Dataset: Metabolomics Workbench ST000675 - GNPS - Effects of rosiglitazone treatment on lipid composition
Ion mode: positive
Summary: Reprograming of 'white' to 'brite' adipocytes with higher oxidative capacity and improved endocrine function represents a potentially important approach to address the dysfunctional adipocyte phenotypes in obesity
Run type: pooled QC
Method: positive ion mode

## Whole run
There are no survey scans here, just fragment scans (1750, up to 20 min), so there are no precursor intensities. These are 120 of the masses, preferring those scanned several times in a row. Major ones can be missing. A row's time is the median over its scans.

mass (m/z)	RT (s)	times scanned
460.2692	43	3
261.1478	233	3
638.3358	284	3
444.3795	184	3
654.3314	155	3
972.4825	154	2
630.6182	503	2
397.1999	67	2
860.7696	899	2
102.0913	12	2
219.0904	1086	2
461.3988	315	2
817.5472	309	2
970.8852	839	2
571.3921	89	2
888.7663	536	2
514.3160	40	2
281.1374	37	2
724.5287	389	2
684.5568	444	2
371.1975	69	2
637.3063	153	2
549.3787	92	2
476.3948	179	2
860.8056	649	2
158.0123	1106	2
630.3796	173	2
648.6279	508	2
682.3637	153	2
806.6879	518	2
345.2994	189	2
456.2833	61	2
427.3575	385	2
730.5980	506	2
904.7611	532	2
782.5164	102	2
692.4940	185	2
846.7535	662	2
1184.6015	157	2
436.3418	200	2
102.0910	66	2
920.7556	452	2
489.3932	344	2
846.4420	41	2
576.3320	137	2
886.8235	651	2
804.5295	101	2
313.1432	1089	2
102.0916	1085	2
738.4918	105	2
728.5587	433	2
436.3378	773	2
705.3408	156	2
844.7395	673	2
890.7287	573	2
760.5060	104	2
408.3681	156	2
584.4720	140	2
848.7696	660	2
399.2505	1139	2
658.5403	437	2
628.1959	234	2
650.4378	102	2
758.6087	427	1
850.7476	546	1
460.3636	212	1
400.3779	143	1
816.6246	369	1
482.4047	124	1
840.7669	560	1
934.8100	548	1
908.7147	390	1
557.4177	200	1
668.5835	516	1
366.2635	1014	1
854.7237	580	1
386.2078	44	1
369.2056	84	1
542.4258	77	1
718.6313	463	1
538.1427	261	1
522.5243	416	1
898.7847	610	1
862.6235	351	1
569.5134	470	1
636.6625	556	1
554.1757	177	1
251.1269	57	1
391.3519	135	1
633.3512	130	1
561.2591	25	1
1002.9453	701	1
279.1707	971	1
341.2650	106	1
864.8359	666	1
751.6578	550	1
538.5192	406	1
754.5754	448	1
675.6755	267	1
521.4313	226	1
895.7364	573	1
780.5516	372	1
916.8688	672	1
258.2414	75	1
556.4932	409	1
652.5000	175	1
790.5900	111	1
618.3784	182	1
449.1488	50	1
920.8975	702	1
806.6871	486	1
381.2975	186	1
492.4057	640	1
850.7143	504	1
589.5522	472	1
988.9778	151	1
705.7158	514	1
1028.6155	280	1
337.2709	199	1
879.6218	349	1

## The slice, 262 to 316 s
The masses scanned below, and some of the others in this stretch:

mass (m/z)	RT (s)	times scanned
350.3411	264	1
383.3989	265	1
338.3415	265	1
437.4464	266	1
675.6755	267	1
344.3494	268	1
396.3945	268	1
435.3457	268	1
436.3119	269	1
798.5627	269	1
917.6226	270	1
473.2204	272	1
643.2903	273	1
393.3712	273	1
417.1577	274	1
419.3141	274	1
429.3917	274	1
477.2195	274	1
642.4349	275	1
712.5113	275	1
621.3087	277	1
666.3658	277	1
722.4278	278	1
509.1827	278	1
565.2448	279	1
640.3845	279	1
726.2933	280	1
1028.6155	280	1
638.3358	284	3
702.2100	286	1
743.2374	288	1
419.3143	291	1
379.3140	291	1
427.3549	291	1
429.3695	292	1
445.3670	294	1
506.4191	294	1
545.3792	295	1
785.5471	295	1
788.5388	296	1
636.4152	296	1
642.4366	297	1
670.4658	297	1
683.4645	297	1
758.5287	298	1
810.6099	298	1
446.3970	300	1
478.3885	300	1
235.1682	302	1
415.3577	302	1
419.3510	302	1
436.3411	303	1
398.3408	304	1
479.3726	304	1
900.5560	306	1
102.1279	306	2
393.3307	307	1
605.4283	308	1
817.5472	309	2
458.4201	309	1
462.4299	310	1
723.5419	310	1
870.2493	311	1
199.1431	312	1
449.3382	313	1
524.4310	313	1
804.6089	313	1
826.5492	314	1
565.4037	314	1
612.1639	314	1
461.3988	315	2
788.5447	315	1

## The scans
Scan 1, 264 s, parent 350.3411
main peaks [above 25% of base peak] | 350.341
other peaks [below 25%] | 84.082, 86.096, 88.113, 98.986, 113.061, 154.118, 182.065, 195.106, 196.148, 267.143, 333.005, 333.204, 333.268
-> Fragments with one fitting formula: 88.113 C5H14N+, 86.096 C5H12N+, 84.082 C5H10N+.

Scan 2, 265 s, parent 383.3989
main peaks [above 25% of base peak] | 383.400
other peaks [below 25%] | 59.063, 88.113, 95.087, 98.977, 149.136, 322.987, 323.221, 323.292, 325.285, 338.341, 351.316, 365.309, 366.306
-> Tentative composition C24H51N2O+.
Peak assignments:
  88.113 = C5H14N+
  338.341 = C22H44NO+
  383.400 = precursor
Candidates for C24H50N2O [M+H]+, with the chance of each:
  0.23 N-[3-(dimethylamino)propyl]nonadecanamide, CCCCCCCCCCCCCCCCCCC(=O)NCCCN(C)C
  0.06 N-[2-(dimethylamino)ethyl]icosanamide, CCCCCCCCCCCCCCCCCCCC(=O)NCCN(C)C
  0.71 other

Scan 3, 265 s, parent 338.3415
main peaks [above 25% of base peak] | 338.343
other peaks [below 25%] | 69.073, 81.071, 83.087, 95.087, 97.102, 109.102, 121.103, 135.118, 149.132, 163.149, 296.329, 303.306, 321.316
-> Composition C22H44NO+; not identified further.
Peak assignments:
  83.087 = C6H11+
  95.087 = C7H11+
  97.102 = C7H13+
  109.102 = C8H13+
  135.118 = C10H15+
  149.132 = C11H17+
  163.149 = C12H19+
  303.306 = C22H39+
  321.316 = C22H41O+
  338.343 = precursor

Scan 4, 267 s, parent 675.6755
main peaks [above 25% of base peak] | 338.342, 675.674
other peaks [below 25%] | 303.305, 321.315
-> Composition C44H87N2O2+; not identified further.
Peak assignments:
  303.305 = C22H39+
  321.315 = C22H41O+
  338.342 = C22H44NO+
  675.674 = precursor

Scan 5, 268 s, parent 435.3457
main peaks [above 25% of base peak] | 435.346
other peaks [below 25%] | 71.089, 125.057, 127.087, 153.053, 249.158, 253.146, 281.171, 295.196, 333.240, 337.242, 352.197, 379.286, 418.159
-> Neutral losses: C4H8 to 379.286. Fragments with one fitting formula: 127.087 C6H11N2O+.

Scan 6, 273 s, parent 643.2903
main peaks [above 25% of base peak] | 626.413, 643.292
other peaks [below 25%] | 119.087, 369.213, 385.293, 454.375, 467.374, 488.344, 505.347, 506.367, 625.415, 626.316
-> Composition C33H50NaO7P2+; not identified further. This ion alone may not settle the call.

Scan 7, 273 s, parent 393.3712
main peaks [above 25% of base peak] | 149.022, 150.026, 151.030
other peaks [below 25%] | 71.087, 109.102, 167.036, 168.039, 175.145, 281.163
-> Fragments with one fitting formula: 109.102 C8H13+, 71.087 C5H11+.

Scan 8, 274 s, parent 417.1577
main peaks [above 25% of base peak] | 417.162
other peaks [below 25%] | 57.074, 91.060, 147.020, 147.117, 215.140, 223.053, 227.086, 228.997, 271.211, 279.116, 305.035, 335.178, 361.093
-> Tentative composition C19H31O6P2+. A better scan would help confirm this.
Peak assignments:
  147.117 = C11H15+
  223.053 = C11H12O3P+
  227.086 = C18H11+
  279.116 = C15H20O3P+
  305.035 = C11H15O6P2+
  335.178 = C19H28O3P+
  417.162 = precursor

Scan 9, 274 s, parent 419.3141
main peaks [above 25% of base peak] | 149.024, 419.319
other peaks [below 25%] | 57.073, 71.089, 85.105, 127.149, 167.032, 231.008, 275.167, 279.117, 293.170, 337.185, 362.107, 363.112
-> Composition C26H43O4+; not identified further. A better scan would help confirm this.

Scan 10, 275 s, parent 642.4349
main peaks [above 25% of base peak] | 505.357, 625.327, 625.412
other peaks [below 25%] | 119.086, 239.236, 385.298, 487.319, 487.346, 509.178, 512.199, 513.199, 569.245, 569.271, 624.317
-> Neutral losses: NH3 to 625.412. Fragments with one fitting formula: 119.086 C9H11+.

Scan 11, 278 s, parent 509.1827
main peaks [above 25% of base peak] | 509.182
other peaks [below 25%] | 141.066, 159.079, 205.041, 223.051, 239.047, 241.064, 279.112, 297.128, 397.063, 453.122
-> Likely metal adduct ion.

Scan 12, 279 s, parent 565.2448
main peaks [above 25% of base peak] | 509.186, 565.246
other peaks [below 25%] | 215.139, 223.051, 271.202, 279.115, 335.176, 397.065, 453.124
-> Tentative composition C29H43O7P2+.
Peak assignments:
  223.051 = C4H17O6P2+
  279.115 = C15H20O3P+
  453.124 = C21H27O7P2+
  509.186 = C25H35O7P2+
  565.246 = precursor

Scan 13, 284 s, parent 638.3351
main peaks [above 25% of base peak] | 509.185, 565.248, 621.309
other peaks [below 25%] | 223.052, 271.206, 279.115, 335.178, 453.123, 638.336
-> Tentative composition C33H54NO7P2+.
Peak assignments:
  223.052 = C11H12O3P+
  271.206 = C19H27O+
  279.115 = C15H20O3P+
  335.178 = C19H28O3P+
  453.123 = C21H27O7P2+
  509.185 = C25H35O7P2+
  565.248 = C29H43O7P2+
  621.309 = C33H51O7P2+
  638.336 = precursor
Candidates for C33H50O7P2 [M+NH4]+, with the chance of each:
  0.37 CC(C)(C)c1ccc(OP2OCC3(CO2)COP(=O)(Oc2ccc(C(C)(C)C)cc2C(C)(C)C)OC3)c(C(C)(C)C)c1
  0.63 other

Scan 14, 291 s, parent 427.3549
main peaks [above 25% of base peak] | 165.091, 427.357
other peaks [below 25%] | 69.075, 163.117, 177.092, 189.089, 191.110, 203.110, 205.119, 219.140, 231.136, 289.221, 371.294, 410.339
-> Tentative composition C29H47O2+. A better scan would help confirm this.
Peak assignments:
  165.091 = C10H13O2+
  177.092 = C11H13O2+
  371.294 = C25H39O2+
  427.357 = precursor
Candidates for C29H46O2 [M+H]+, with the chance of each:
  0.16 CC(C)=CCCC(C)=CCCC(C)CCCC1(C)CCc2c(C)c(O)c(C)c(C)c2O1
  0.07 Cc1c(C)c2c(c(C)c1O)CCC(C)(CCCC(C)CC=CC(C)C=CCC(C)C)O2
  0.77 other

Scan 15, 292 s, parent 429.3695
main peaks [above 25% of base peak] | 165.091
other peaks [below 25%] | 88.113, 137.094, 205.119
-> Tentative composition C29H49O2+. Possibly formed in the source.
Peak assignments:
  165.091 = C10H13O2+

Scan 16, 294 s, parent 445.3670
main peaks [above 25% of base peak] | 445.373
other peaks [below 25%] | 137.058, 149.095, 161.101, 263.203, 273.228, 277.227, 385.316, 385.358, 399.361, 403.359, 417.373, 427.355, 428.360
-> Neutral losses: CO to 417.373, C2H2O to 403.359, CH2O2 to 399.361. Ranked ion formulas (unconfirmed): C29H49O3+, score 0.76. Assuming C29H49O3+: peaks explained: 427.355 C29H47O2+, 417.373 C28H49O2+, 403.359 C27H47O2+, 399.361 C28H47O+.

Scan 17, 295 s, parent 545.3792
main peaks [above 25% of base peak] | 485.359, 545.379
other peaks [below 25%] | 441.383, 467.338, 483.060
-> Tentative composition C31H54NaO6+. A better scan would help confirm this.
Peak assignments:
  485.359 = C29H50NaO4+
  545.379 = precursor

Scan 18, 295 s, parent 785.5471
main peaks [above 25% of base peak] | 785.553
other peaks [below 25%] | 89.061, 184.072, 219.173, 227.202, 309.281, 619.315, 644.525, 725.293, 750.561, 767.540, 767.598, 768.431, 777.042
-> Neutral losses: H2O to 767.540. Fragments with one fitting formula: 89.061 C4H9O2+.

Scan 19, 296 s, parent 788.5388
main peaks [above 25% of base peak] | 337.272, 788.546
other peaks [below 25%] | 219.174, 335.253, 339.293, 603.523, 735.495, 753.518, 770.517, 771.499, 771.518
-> Likely formula C42H75O10P ([M+NH4]+, ion C42H79NO10P+).
Peak assignments:
  219.174 = C15H23O+
  337.272 = C21H37O3+
  339.293 = C24H37N+•
  735.495 = C42H72O8P+
  771.518 = C42H76O10P+
  788.546 = precursor

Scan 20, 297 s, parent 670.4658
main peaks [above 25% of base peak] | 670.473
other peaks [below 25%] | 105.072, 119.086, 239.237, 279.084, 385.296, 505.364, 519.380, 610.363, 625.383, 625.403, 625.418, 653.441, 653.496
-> Neutral losses: NH3 to 653.441. Fragments with one fitting formula: 119.086 C9H11+. Ranked ion formulas (unconfirmed): C35H64N3O9+, score 0.22.

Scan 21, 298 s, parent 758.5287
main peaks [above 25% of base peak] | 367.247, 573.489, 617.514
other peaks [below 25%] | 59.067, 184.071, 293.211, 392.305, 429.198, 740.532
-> Tentative composition C41H77NO9P+.
Peak assignments:
  293.211 = C18H29O3+
  367.247 = C21H35O5+
  573.489 = C37H65O4+
  617.514 = C39H69O5+

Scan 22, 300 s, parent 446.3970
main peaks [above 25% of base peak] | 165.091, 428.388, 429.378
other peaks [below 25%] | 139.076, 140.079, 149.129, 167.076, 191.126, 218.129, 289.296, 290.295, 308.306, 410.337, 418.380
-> Tentative composition C29H52NO2+. A better scan would help confirm this.
Peak assignments:
  139.076 = C8H11O2+
  165.091 = C10H13O2+
  418.380 = C28H50O2+•
  428.388 = C29H50NO+

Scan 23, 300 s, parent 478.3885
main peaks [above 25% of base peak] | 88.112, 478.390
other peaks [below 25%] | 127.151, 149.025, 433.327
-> Tentative composition C29H52NO4+. A better scan would help confirm this.
Peak assignments:
  88.112 = C5H14N+
  478.390 = precursor

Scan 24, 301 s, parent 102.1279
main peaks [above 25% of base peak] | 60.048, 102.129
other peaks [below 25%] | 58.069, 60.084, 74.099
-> Tentative composition C6H16N+.

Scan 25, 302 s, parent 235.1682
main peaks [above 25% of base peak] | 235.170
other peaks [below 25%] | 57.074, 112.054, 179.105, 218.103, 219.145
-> Tentative composition C15H23O2+. A better scan would help confirm this.

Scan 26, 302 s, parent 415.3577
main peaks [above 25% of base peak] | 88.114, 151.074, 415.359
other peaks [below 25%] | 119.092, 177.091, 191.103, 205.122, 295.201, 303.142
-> Tentative composition C28H47O2+. A better scan would help confirm this.

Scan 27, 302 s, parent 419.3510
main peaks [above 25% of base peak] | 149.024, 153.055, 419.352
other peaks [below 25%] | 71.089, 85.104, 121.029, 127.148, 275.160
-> Tentative composition C27H47O3+. The call may need more than this one scan.

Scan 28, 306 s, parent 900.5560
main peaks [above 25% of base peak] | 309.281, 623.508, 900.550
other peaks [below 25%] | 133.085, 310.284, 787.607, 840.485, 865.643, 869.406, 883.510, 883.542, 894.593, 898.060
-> Level 4: C47H83NO13P+.
Peak assignments:
  309.281 = C20H37O2+

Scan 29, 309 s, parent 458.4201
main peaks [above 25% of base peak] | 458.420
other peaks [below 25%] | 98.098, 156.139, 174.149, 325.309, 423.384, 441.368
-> Likely formula C27H55NO4 ([M+H]+, ion C27H56NO4+).
Peak assignments:
  156.139 = C9H18NO+
  174.149 = C9H20NO2+
  325.309 = C21H41O2+
  423.384 = C27H51O3+
  458.420 = precursor
Candidates for C27H55NO4 [M+H]+, with the chance of each:
  0.10 CCCCCCCCCCCCCCCCCC(=O)OC(C)CN(CC(C)O)CC(C)O (in silico)
  0.90 other

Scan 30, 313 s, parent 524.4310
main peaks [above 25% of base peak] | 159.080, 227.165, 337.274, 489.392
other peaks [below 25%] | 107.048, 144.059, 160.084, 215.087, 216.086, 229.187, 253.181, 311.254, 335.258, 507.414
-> Fragments are those of a diacylglycerol. Mass fits DG 28:3, C31H54O5, as [M+NH4]+.
Peak assignments:
  159.080 = C11H11O+
  216.086 = C9H14NO5+
  227.165 = C13H23O3+
  253.181 = C15H25O3+
  335.258 = C21H35O3+
  337.274 = C21H37O3+

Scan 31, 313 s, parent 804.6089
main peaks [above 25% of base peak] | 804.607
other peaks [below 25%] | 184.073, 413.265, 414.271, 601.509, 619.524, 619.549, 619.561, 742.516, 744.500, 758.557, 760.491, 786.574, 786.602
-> Neutral losses: H2O to 786.602.

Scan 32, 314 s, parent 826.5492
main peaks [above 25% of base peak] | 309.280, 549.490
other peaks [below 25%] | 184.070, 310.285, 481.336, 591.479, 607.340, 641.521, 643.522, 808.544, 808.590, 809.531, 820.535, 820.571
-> Probably PI 32:1, C41H77O13P, as [M+NH4]+. A better scan would help confirm this.
Peak assignments:
  309.280 = C20H37O2+
  481.336 = C24H49O9+
  549.490 = C35H65O4+
  591.479 = C33H68O6P+

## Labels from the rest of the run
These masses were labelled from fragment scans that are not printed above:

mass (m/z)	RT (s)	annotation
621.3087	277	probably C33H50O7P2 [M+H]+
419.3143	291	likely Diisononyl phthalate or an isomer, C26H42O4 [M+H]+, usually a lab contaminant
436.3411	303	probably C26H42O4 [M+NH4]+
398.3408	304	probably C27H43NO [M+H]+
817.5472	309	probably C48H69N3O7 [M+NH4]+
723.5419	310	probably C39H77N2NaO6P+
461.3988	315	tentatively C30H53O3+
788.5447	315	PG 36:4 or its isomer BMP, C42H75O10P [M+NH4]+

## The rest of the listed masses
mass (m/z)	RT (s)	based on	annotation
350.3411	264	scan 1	unlabelled
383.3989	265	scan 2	tentatively C24H51N2O+
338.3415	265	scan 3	C22H44NO+
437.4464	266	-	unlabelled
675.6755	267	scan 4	C44H87N2O2+
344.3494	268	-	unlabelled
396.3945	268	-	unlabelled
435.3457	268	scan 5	unlabelled
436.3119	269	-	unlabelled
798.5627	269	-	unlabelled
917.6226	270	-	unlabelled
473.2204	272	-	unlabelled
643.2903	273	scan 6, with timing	probably [M+Na]+ of the molecule that gives 621.3087 (C33H50O7P2)
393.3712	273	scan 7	unlabelled
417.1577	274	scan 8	tentatively C19H31O6P2+
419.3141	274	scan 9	probably C26H43O4+
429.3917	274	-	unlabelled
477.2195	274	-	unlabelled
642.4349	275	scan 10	unlabelled
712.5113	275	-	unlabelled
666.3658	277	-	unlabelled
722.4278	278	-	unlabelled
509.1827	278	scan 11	probably a metal adduct ion
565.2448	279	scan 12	tentatively C29H43O7P2+
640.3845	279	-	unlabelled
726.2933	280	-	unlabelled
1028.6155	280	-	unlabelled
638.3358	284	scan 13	tentatively C33H54NO7P2+
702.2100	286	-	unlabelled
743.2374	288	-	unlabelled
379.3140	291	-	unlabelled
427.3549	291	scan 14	tentatively C29H47O2+
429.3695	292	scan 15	tentatively C29H49O2+
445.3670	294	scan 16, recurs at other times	unlabelled (perhaps background, or a peak's tail)
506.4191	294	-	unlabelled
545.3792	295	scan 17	tentatively C31H54NaO6+
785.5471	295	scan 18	unlabelled
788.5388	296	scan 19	probably C42H75O10P [M+NH4]+
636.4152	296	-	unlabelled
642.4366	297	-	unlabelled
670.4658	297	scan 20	unlabelled
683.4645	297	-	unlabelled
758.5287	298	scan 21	tentatively C41H77NO9P+
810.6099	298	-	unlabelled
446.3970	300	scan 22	tentatively C29H52NO2+
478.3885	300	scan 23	tentatively C29H52NO4+
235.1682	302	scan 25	tentatively C15H23O2+
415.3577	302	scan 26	tentatively C28H47O2+
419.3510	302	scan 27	tentatively C27H47O3+
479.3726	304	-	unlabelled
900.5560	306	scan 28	C47H83NO13P+
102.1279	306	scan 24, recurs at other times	tentatively C6H16N+ (perhaps background, or a peak's tail)
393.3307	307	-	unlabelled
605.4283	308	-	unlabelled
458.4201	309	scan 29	probably C27H55NO4 [M+H]+
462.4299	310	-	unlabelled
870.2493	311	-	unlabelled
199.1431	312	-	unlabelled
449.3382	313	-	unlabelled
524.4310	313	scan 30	DG 28:3, C31H54O5 [M+NH4]+
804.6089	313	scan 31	unlabelled
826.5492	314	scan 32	likely PI 32:1, C41H77O13P [M+NH4]+
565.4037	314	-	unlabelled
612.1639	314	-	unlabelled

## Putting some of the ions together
- At 277 s, 2 masses probably come from one molecule, C33H50O7P2: 621.3087 [M+H]+ and 643.2903 [M+Na]+.